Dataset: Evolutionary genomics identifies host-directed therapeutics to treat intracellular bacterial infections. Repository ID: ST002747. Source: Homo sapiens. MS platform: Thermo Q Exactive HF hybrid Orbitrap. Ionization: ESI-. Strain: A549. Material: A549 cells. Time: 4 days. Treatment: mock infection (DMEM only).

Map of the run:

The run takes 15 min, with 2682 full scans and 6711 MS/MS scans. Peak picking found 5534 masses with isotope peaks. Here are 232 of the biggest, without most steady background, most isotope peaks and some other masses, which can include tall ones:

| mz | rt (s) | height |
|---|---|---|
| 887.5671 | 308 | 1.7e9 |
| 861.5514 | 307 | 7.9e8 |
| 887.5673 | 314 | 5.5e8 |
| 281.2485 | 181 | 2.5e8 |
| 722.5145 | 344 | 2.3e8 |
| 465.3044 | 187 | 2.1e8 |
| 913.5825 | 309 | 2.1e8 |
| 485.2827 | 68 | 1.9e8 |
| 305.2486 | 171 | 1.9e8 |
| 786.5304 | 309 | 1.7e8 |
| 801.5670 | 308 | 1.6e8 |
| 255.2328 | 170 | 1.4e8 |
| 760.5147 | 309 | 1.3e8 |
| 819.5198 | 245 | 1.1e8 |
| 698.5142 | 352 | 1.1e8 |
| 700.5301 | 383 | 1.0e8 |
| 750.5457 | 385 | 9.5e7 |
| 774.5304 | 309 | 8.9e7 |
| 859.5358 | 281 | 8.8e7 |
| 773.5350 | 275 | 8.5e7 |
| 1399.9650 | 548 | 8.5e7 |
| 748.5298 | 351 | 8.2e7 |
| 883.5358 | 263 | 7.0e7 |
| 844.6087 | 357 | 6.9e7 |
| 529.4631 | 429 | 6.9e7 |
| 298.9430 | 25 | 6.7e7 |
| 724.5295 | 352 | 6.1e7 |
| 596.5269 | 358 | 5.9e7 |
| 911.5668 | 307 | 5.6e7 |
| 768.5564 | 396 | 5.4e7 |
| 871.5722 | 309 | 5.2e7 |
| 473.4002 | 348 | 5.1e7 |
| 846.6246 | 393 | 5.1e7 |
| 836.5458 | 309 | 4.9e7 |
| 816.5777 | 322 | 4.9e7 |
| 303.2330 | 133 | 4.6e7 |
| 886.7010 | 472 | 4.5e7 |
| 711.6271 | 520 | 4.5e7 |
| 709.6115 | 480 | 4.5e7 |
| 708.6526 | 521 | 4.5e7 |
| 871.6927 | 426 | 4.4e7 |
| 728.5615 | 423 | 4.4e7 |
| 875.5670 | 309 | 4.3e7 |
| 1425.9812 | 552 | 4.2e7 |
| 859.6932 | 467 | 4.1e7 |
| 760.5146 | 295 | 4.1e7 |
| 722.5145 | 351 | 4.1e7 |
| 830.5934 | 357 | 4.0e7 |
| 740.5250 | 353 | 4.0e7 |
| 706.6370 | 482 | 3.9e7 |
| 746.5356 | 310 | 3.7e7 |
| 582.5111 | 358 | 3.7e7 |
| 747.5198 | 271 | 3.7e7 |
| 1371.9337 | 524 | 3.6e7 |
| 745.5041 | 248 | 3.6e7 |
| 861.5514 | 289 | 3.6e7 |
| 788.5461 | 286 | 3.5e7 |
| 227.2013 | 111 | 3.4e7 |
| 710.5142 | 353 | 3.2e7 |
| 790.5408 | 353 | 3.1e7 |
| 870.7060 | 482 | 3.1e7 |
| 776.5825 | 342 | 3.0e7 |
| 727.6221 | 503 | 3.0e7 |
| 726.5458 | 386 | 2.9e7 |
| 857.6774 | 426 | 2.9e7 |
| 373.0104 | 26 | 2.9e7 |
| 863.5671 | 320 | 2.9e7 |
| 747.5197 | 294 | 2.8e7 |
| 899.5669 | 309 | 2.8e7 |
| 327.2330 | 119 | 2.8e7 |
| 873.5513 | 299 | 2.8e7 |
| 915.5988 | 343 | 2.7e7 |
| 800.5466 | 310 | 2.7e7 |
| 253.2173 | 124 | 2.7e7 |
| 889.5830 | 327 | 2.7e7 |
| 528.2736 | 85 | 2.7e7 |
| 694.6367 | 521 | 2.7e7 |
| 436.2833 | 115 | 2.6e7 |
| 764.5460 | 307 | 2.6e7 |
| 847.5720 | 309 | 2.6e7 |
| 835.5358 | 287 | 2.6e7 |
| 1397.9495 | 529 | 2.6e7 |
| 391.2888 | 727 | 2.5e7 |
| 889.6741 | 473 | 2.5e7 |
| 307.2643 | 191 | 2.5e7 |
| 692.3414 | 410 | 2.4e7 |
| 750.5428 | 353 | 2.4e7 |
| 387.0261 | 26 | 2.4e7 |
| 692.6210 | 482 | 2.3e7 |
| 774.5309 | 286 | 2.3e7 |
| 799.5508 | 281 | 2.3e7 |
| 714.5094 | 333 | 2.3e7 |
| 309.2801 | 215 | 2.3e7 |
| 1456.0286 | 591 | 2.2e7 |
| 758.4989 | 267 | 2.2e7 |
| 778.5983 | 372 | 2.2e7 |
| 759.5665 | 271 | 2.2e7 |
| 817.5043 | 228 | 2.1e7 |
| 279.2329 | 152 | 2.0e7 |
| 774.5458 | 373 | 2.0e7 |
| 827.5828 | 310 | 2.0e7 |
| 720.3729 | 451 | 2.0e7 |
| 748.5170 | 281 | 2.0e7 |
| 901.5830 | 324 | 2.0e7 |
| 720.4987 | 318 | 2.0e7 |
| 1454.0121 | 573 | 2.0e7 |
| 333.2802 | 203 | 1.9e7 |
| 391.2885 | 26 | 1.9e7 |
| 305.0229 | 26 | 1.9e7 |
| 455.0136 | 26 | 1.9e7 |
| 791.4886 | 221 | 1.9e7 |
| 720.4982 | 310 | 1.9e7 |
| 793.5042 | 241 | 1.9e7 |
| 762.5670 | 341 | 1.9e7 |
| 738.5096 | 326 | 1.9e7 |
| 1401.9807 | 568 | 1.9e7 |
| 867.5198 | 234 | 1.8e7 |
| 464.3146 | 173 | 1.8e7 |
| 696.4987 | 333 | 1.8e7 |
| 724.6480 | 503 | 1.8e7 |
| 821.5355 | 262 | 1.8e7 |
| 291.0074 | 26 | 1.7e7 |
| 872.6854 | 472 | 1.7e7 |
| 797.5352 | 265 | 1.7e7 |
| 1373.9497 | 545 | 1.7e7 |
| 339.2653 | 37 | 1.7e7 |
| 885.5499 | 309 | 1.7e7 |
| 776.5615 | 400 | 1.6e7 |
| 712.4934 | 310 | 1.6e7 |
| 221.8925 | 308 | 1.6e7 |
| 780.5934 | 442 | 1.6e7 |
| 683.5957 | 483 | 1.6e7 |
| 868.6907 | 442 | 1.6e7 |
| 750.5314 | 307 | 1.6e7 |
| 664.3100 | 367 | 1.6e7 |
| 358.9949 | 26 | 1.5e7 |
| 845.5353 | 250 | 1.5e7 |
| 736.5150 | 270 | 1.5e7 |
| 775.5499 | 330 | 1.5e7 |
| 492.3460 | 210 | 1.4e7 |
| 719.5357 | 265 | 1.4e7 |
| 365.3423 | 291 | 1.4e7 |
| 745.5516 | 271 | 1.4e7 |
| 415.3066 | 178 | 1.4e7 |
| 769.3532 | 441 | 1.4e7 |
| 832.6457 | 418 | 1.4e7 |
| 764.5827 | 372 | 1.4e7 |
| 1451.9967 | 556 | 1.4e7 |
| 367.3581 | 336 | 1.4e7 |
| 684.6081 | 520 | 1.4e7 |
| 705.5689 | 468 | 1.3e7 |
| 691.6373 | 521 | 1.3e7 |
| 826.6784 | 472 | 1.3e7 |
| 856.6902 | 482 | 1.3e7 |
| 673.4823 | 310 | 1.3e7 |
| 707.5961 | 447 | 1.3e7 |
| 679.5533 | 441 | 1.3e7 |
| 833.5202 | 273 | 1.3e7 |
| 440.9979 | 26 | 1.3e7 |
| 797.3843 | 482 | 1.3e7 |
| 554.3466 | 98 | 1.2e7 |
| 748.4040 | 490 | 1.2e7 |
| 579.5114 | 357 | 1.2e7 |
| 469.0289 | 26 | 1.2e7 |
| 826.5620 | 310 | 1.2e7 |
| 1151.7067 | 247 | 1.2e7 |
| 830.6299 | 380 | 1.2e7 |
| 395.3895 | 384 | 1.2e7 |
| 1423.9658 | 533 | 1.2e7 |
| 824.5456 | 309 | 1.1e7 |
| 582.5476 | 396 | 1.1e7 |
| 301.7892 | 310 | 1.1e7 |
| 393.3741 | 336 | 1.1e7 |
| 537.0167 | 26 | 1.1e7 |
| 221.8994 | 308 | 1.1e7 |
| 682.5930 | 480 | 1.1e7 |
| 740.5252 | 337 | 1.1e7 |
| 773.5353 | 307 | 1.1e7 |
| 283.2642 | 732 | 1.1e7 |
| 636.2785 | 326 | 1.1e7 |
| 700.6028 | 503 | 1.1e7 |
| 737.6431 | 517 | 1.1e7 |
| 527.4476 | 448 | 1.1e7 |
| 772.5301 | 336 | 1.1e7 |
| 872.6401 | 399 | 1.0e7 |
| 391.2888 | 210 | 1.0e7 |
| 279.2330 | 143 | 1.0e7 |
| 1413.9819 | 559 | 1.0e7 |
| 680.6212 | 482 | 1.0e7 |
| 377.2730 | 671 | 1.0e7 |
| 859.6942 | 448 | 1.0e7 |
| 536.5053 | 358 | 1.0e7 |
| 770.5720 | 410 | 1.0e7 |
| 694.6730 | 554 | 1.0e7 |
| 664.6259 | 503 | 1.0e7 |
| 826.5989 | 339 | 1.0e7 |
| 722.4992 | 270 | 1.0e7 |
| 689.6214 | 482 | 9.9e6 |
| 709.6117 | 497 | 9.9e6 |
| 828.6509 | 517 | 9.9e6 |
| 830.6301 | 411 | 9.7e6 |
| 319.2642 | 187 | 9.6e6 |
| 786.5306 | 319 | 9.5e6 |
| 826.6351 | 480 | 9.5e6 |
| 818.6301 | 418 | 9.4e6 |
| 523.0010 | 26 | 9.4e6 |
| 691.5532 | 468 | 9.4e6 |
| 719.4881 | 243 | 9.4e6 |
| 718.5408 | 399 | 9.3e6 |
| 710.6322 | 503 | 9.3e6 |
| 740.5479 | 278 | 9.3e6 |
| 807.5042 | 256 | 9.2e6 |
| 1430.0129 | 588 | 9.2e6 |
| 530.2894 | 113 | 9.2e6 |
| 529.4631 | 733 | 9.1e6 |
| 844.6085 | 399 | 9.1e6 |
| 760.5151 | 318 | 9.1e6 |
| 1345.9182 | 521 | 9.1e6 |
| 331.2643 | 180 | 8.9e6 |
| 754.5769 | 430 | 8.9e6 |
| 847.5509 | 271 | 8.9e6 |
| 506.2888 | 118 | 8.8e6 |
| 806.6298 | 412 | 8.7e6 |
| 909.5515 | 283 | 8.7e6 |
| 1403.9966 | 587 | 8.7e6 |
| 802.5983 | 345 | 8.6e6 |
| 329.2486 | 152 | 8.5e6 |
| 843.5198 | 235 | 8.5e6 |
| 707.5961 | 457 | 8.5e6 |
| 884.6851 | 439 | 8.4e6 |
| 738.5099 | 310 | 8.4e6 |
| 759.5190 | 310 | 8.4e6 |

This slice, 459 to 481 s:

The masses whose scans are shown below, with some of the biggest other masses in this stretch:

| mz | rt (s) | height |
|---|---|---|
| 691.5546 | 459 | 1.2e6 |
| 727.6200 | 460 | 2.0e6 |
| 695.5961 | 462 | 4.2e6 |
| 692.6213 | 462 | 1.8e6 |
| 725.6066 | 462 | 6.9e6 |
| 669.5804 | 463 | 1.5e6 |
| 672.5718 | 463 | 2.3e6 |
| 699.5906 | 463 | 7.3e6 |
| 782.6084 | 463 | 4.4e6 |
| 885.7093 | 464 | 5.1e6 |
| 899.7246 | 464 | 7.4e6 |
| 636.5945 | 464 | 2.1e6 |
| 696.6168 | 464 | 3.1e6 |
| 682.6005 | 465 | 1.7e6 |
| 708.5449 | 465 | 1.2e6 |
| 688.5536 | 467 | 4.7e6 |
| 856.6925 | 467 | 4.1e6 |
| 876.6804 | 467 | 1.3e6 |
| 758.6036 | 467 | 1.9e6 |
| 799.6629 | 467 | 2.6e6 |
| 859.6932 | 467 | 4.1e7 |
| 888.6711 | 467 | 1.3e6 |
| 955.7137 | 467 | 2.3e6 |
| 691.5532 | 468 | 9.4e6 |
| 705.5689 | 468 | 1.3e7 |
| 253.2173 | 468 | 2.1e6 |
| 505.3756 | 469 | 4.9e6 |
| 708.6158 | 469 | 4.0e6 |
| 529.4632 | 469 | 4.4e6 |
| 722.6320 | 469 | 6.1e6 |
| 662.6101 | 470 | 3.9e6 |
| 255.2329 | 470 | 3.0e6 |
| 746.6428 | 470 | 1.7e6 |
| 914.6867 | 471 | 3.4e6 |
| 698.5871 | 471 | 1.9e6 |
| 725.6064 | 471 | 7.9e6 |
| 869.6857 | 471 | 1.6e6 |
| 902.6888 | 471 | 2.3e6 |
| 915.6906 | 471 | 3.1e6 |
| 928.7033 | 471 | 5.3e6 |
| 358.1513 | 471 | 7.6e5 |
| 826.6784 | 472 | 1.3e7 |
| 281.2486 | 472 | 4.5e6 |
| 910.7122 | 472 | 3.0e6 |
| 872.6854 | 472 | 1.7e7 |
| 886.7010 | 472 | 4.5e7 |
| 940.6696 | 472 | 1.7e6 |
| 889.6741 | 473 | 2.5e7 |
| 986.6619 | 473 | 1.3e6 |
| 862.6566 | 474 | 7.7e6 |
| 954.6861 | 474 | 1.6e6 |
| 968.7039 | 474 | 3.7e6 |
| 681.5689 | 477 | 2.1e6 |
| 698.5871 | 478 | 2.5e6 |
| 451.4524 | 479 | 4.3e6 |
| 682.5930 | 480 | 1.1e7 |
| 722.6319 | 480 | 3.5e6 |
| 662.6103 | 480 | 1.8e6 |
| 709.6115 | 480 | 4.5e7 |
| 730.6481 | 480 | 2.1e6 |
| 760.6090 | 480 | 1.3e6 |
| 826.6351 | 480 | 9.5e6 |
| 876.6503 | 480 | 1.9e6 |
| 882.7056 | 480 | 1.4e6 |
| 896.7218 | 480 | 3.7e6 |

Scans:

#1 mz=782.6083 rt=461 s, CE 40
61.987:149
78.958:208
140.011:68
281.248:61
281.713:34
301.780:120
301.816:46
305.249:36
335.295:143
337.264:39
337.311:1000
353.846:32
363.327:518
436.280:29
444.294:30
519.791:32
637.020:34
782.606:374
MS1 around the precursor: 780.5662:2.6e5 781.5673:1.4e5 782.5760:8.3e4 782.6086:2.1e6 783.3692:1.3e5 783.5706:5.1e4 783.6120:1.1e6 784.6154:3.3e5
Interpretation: Composition C45H85NO7P-; not identified further. Class: Glycerophospholipids.
Assigned peaks:
  m/z 140.011 C2H7NO4P-
  m/z 281.248 C18H33O2-
  m/z 335.295 C22H39O2-
  m/z 337.311 C22H41O2-
  m/z 363.327 C24H43O2-
  m/z 782.606 precursor

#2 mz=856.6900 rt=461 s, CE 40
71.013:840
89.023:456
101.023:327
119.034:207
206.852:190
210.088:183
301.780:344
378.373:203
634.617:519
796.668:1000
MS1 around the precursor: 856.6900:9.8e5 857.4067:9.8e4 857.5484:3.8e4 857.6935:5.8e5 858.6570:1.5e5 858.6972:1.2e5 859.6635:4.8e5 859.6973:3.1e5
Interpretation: Composition C49H94NO10-; not identified further.
Assigned peaks:
  m/z 71.013 C3H3O2-
  m/z 119.034 C4H7O4-
  m/z 378.373 C25H48NO-
  m/z 796.668 C47H90NO8-

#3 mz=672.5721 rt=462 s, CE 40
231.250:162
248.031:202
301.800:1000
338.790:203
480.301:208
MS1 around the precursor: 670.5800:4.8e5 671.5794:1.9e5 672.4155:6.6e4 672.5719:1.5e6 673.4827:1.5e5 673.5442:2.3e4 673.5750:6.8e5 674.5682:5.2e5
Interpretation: Composition C40H79ClNO4-; not identified further. Another ion of the same compound would help confirm this. Some main peaks are unassigned, so the spectrum may be mixed.

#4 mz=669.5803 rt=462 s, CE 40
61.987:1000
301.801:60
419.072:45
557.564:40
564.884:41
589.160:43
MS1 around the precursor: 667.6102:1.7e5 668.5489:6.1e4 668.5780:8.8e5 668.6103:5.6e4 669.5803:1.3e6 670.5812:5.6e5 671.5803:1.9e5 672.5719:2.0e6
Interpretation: Reads as inorganic or metal-containing ion.

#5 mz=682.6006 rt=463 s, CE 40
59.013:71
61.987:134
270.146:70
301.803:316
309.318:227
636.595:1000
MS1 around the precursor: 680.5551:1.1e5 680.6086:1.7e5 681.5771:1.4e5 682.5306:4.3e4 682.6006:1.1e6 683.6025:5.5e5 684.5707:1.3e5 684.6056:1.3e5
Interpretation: Composition C41H80NO6-; not identified further.
Assigned peaks:
  m/z 59.013 C2H3O2-
  m/z 636.595 C40H78NO4-

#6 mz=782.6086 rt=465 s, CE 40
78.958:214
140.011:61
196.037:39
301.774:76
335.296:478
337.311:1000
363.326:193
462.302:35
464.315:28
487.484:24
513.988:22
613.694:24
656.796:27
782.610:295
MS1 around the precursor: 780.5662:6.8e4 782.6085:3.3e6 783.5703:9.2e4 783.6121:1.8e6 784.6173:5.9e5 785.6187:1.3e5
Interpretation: Likely formula C45H86NO7P ([M-H]-, ion C45H85NO7P-). Class: Glycerophospholipids.
Assigned peaks:
  m/z 140.011 C2H7NO4P-
  m/z 335.296 C22H39O2-
  m/z 337.311 C22H41O2-
  m/z 363.326 C24H43O2-
  m/z 782.610 precursor

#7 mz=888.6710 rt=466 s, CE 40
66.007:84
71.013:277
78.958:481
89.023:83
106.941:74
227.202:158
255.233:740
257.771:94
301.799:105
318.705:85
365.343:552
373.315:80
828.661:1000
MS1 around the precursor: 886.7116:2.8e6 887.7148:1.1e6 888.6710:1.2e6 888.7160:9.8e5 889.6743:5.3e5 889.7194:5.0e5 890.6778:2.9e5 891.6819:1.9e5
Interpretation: Composition C49H95NO10P-; not identified further. Class: Glycerophospholipids.
Assigned peaks:
  m/z 71.013 C3H3O2-
  m/z 227.202 C14H27O2-
  m/z 255.233 C16H31O2-
  m/z 365.343 C24H45O2-

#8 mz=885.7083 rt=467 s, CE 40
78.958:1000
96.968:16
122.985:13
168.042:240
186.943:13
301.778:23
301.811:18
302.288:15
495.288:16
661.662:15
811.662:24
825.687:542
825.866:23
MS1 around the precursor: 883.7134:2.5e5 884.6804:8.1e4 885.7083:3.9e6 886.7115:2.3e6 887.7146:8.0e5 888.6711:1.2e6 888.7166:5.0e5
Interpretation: SM 44:2;O2, C49H97N2O6P, [M+HCOO]-; sphingomyelin by its class-specific fragments.
Assigned peaks:
  m/z 168.042 C4H11NO4P-
  m/z 825.687 C48H94N2O6P-

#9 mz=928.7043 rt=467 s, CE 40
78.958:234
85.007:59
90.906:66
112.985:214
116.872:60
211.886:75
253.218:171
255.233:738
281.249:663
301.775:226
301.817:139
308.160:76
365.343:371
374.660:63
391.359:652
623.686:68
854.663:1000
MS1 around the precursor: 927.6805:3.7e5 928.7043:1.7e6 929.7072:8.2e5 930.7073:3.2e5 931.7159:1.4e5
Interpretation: PC 42:2, C50H96NO8P, [M+CH3COO]-; phosphatidylcholine by its class-specific fragments.
Assigned peaks:
  m/z 78.958 O3P-
  m/z 253.218 C16H29O2-
  m/z 255.233 C16H31O2-
  m/z 281.249 C18H33O2-
  m/z 365.343 C24H45O2-
  m/z 391.359 C26H47O2-
  m/z 854.663 C49H93NO8P-

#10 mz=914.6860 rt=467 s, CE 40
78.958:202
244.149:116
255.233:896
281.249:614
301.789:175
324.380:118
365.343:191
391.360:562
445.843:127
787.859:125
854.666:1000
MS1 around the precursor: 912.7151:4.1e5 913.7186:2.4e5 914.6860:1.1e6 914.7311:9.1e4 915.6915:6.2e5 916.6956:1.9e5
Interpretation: Appears at about the same time as scan 9, and together they fit one molecule, C50H96NO8P, as [M+CH3COO]- there and [M+HCOO]- here. phosphatidylcholine; PC 42:2; C50H96NO8P; [M+HCOO]-.
Assigned peaks:
  m/z 255.233 C16H31O2-
  m/z 281.249 C18H33O2-
  m/z 365.343 C24H45O2-
  m/z 854.666 C49H93NO8P-

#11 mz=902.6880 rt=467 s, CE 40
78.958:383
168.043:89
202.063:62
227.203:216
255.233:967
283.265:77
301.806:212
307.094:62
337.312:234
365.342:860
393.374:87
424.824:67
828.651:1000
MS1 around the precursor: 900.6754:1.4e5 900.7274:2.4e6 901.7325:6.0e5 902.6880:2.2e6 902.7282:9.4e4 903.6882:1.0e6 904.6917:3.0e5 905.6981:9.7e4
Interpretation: The fragments point to phosphatidylcholine: PC 16:0_24:1, C48H94NO8P, [M+CH3COO]-. Chain lengths come from the fragments; sn-positions and double-bond positions are open.
Assigned peaks:
  m/z 168.043 C4H11NO4P-
  m/z 202.063 C8H13NO3P-
  m/z 255.233 C16H31O2-
  m/z 283.265 C18H35O2-
  m/z 307.094 C12H20O7P-
  m/z 365.342 C24H45O2-
  m/z 393.374 C26H49O2-

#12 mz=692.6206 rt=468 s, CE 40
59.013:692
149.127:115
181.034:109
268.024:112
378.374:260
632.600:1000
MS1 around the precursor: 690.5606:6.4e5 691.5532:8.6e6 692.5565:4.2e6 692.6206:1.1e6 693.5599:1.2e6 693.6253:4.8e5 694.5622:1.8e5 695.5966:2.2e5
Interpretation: Composition C43H82NO5-; not identified further.
Assigned peaks:
  m/z 378.374 C25H48NO-
  m/z 632.600 C41H78NO3-

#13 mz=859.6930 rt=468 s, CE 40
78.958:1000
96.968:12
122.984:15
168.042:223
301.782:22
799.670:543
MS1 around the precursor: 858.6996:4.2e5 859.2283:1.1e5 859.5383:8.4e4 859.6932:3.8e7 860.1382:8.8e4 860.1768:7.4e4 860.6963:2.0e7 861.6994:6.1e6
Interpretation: Lipid: SM 42:1;O2 (C47H95N2O6P, [M+HCOO]-).
Assigned peaks:
  m/z 168.042 C4H11NO4P-
  m/z 799.670 C46H92N2O6P-

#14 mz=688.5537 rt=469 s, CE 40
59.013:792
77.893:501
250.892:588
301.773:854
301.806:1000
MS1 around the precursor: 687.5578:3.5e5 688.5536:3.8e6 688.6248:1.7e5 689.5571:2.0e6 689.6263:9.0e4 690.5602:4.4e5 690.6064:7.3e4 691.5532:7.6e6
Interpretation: Reads as inorganic or metal-containing ion.

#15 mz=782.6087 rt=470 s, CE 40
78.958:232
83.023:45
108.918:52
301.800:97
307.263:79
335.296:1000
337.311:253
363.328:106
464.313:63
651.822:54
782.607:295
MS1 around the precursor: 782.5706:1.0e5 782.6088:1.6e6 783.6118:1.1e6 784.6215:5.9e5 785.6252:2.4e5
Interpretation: Composition C45H85NO7P-; not identified further. Class: Glycerophospholipids.
Assigned peaks:
  m/z 335.296 C22H39O2-
  m/z 337.311 C22H41O2-
  m/z 782.607 precursor

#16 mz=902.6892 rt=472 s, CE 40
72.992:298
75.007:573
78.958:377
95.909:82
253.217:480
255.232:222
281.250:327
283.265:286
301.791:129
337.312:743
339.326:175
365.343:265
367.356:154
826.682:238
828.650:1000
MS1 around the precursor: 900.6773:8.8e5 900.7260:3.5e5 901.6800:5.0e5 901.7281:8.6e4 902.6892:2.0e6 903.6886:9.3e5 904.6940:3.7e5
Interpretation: Level 3: PC 40:1 | C48H94NO8P | [M+CH3COO]-.
Assigned peaks:
  m/z 78.958 O3P-
  m/z 253.217 C16H29O2-
  m/z 255.232 C16H31O2-
  m/z 283.265 C18H35O2-
  m/z 337.312 C22H41O2-
  m/z 339.326 C22H43O2-
  m/z 365.343 C24H45O2-
  m/z 828.650 C47H91NO8P-

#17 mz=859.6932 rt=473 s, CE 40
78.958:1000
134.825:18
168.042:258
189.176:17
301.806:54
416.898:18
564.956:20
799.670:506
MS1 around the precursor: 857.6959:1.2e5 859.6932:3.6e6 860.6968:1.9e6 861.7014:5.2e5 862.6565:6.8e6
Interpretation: SM 42:1;O2, C47H95N2O6P, [M+HCOO]-; sphingomyelin by its class-specific fragments.
Assigned peaks:
  m/z 168.042 C4H11NO4P-
  m/z 799.670 C46H92N2O6P-

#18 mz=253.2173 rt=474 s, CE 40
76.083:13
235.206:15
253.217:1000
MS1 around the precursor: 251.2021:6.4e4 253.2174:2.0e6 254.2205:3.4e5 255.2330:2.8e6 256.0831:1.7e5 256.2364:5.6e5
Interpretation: Best ion formula, uncertain: C16H29O2-. This scan alone may not settle the call.
Assigned peaks:
  m/z 235.206 C16H27O-
  m/z 253.217 precursor

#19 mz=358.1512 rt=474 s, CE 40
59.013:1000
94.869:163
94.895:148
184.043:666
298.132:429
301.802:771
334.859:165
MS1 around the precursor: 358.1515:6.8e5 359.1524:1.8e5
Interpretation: Best ion formula, uncertain: C16H24NO8-. Some main peaks are unassigned, so the spectrum may be mixed.

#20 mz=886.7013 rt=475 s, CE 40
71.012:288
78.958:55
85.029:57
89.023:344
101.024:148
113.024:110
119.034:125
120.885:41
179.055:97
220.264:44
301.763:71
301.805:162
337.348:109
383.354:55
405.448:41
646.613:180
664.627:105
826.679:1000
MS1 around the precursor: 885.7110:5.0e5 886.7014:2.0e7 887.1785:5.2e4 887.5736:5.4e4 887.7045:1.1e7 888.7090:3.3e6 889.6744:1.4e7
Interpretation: Composition C50H96NO11-; not identified further. Class: Sphingolipids.
Assigned peaks:
  m/z 85.029 C4H5O2-
  m/z 101.024 C4H5O3-
  m/z 113.024 C5H5O3-
  m/z 119.034 C4H7O4-
  m/z 179.055 C6H11O6-
  m/z 337.348 C23H45O-
  m/z 646.613 C42H80NO3-
  m/z 826.679 C48H92NO9-

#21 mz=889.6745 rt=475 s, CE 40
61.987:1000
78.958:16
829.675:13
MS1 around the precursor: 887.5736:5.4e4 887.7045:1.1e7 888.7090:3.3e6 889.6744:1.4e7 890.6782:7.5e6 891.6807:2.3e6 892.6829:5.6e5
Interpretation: Elutes with scan 20, and together they fit one molecule, C48H93NO9, as [M+CH3COO]- there and [M+NO3]- here. From this scan alone: Best ion formula, uncertain: C49H95NO10P-. What was isolated is the M+1 isotope of that ion.

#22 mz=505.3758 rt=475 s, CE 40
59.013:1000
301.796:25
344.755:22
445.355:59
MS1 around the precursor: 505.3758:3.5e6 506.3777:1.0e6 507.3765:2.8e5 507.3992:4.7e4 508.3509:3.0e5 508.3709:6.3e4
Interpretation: Best ion formula, uncertain: C27H53O8-. This scan alone may not settle the call.

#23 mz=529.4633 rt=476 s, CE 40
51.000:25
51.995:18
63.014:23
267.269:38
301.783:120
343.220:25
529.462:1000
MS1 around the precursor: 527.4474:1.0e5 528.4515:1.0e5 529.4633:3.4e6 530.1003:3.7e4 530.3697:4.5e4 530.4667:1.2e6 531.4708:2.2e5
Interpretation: Best ion formula, uncertain: C35H61O3-. This scan alone may not settle the call.

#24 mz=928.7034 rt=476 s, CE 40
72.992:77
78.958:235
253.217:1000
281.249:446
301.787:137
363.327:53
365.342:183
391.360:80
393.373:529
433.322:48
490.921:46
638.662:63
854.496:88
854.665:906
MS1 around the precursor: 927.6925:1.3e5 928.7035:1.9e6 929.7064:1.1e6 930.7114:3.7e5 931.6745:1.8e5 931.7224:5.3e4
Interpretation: [M+CH3COO]- of PC 42:2, C50H96NO8P (rule-based lipid annotation). Only the total of carbons and double bonds is known.
Assigned peaks:
  m/z 253.217 C16H29O2-
  m/z 281.249 C18H33O2-
  m/z 363.327 C24H43O2-
  m/z 365.342 C24H45O2-
  m/z 393.373 C26H49O2-
  m/z 638.662 C45H84N-
  m/z 854.665 C49H93NO8P-

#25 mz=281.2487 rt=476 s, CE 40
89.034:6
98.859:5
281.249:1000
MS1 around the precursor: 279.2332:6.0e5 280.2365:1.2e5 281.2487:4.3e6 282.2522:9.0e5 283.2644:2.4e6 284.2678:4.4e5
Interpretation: Best ion formula, uncertain: C18H33O2-. This scan alone may not settle the call.

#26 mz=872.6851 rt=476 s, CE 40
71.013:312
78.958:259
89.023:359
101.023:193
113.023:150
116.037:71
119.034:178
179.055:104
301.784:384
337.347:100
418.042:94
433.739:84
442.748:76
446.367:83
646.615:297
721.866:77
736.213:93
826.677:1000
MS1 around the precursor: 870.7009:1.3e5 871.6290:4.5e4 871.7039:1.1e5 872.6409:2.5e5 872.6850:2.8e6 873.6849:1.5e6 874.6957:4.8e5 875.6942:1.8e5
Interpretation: Comes out with scan 20, and together they fit one molecule, C48H93NO9, as [M+CH3COO]- there and [M+HCOO]- here. That would make the ion C49H94NO11-.
Assigned peaks:
  m/z 71.013 C3H3O2-
  m/z 89.023 C3H5O3-
  m/z 101.023 C4H5O3-
  m/z 113.023 C5H5O3-
  m/z 119.034 C4H7O4-
  m/z 179.055 C6H11O6-
  m/z 337.347 C23H45O-
  m/z 646.615 C42H80NO3-
  m/z 826.677 C48H92NO9-

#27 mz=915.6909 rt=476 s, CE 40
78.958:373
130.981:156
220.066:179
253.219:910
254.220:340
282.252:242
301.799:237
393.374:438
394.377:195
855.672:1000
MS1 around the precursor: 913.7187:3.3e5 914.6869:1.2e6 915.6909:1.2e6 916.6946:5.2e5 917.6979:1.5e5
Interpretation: Composition C51H97NO10P-; not identified further. What was isolated is the M+1 isotope of that ion.

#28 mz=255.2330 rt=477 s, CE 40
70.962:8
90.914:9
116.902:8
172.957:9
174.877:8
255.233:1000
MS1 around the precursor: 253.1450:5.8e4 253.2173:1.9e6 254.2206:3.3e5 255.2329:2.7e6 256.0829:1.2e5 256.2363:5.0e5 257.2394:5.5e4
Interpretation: Best ion formula, uncertain: C16H31O2-. This scan alone may not settle the call.

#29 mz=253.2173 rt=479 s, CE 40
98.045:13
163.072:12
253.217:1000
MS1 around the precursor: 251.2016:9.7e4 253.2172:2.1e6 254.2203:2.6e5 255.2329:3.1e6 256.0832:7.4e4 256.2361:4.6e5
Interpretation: Best ion formula, uncertain: C16H29O2-. This scan alone may not settle the call.

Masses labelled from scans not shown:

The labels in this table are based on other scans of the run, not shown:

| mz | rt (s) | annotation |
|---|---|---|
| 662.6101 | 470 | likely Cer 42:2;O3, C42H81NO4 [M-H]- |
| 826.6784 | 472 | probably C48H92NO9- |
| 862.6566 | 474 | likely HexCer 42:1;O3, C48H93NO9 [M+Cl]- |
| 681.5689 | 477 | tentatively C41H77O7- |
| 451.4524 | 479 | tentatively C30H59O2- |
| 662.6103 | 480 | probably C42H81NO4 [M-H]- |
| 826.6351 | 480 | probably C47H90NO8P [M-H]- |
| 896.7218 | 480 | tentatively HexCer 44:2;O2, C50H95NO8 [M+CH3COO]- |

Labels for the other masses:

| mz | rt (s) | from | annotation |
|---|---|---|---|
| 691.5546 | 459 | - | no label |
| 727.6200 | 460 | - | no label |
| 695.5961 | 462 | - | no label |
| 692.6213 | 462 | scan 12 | C43H82NO5- |
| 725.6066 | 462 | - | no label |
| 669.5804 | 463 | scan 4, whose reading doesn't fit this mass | no label |
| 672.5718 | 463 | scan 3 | probably C40H79ClNO4- (the spectrum may be mixed) |
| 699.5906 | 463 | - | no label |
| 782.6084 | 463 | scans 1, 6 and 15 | probably C45H86NO7P [M-H]- |
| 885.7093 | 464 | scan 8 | SM 44:2;O2, C49H97N2O6P [M+HCOO]- |
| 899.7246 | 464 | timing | probably [M+CH3COO]- of the molecule that gives 885.7093 (SM 44:2;O2) |
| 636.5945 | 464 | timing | probably [M-H]- of the molecule that gives 682.6005 (C40H79NO4) |
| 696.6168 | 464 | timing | probably [M+CH3COO]- of the molecule that gives 682.6005 (C40H79NO4) |
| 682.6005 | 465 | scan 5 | C41H80NO6-, which with 636.5945 and 696.6168 fits [M+HCOO]- of C40H79NO4 |
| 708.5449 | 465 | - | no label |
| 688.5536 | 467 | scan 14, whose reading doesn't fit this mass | no label |
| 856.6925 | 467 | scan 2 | C49H94NO10- |
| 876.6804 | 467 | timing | probably [M+NO3]- of the molecule that gives 859.6932 (SM 42:1;O2) |
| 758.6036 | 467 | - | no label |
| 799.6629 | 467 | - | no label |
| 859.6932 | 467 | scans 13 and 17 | SM 42:1;O2, C47H95N2O6P [M+HCOO]- |
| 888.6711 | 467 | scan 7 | C49H95NO10P- |
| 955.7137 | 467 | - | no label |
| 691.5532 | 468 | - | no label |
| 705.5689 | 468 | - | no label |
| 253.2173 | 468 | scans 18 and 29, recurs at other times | tentatively C16H29O2- (perhaps background, or a peak's tail) |
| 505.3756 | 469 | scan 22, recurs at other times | tentatively C27H53O8- (perhaps background, or a peak's tail) |
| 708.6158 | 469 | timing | probably [M+HCOO]- of the molecule that gives 662.6101 (likely Cer 42:2;O3) |
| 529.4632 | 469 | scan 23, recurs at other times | tentatively C35H61O3- (perhaps background, or a peak's tail) |
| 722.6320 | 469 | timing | probably [M+CH3COO]- of the molecule that gives 662.6101 (likely Cer 42:2;O3) |
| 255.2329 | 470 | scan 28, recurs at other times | tentatively C16H31O2- (perhaps background, or a peak's tail) |
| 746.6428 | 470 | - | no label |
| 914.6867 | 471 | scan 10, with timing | probably [M+HCOO]- of the molecule that gives 928.7033 (PC 42:2) |
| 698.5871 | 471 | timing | probably [M+Cl]- of the molecule that gives 662.6101 (likely Cer 42:2;O3) |
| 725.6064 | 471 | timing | probably [M+NO3]- of the molecule that gives 662.6101 (likely Cer 42:2;O3) |
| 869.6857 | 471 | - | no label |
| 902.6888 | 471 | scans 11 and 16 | PC 16:0_24:1, C48H94NO8P [M+CH3COO]- |
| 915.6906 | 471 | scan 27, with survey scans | probably an isotope peak of 914.6867 |
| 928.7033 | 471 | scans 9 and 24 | PC 42:2, C50H96NO8P [M+CH3COO]- |
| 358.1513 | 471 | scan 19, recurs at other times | tentatively C16H24NO8- (the spectrum may be mixed) (perhaps background, or a peak's tail) |
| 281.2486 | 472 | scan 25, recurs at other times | tentatively C18H33O2- (perhaps background, or a peak's tail) |
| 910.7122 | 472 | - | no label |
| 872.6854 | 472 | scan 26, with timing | probably [M+HCOO]- of the molecule that gives 862.6566 (likely HexCer 42:1;O3) |
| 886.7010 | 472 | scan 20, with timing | probably [M+CH3COO]- of the molecule that gives 862.6566 (likely HexCer 42:1;O3) |
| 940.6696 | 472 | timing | probably [M+CF3COO]- of the molecule that gives 862.6566 (likely HexCer 42:1;O3) |
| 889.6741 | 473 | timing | probably [M+NO3]- of the molecule that gives 862.6566 (likely HexCer 42:1;O3) |
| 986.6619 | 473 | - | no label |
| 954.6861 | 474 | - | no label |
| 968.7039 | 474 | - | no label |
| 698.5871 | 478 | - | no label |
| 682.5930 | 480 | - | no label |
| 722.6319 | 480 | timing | probably [M+CH3COO]- of the molecule that gives 662.6103 (C42H81NO4) |
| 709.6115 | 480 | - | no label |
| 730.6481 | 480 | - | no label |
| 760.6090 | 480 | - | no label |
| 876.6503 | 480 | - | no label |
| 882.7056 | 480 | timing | probably [M+HCOO]- of the molecule that gives 896.7218 (tentatively HexCer 44:2;O2) |

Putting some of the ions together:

- At 464 s, 2 masses probably come from one molecule, SM 44:2;O2 (C49H97N2O6P): 885.7093 [M+HCOO]- and 899.7246 [M+CH3COO]-.
- At 465 s, 3 masses probably come from one molecule, C40H79NO4: 682.6005 [M+HCOO]-, 636.5945 [M-H]- and 696.6168 [M+CH3COO]-.
- At 467 s, 2 masses probably come from one molecule, SM 42:1;O2 (C47H95N2O6P): 859.6932 [M+HCOO]- and 876.6804 [M+NO3]-.
- At 470 s, 5 masses probably come from one molecule, likely Cer 42:2;O3 (C42H81NO4): 662.6101 [M-H]-, 708.6158 [M+HCOO]-, 722.6320 [M+CH3COO]-, 698.5871 [M+Cl]- and 725.6064 [M+NO3]-.
- At 471 s, 2 masses probably come from one molecule, PC 42:2 (C50H96NO8P): 928.7033 [M+CH3COO]- and 914.6867 [M+HCOO]-.
- At 474 s, 5 masses probably come from one molecule, likely HexCer 42:1;O3 (C48H93NO9): 862.6566 [M+Cl]-, 872.6854 [M+HCOO]-, 886.7010 [M+CH3COO]-, 889.6741 [M+NO3]- and 940.6696 [M+CF3COO]-.
- At 480 s, 2 masses probably come from one molecule, C42H81NO4: 662.6103 [M-H]- and 722.6319 [M+CH3COO]-.
- At 480 s, 2 masses probably come from one molecule, tentatively HexCer 44:2;O2 (C50H95NO8): 896.7218 [M+CH3COO]- and 882.7056 [M+HCOO]-.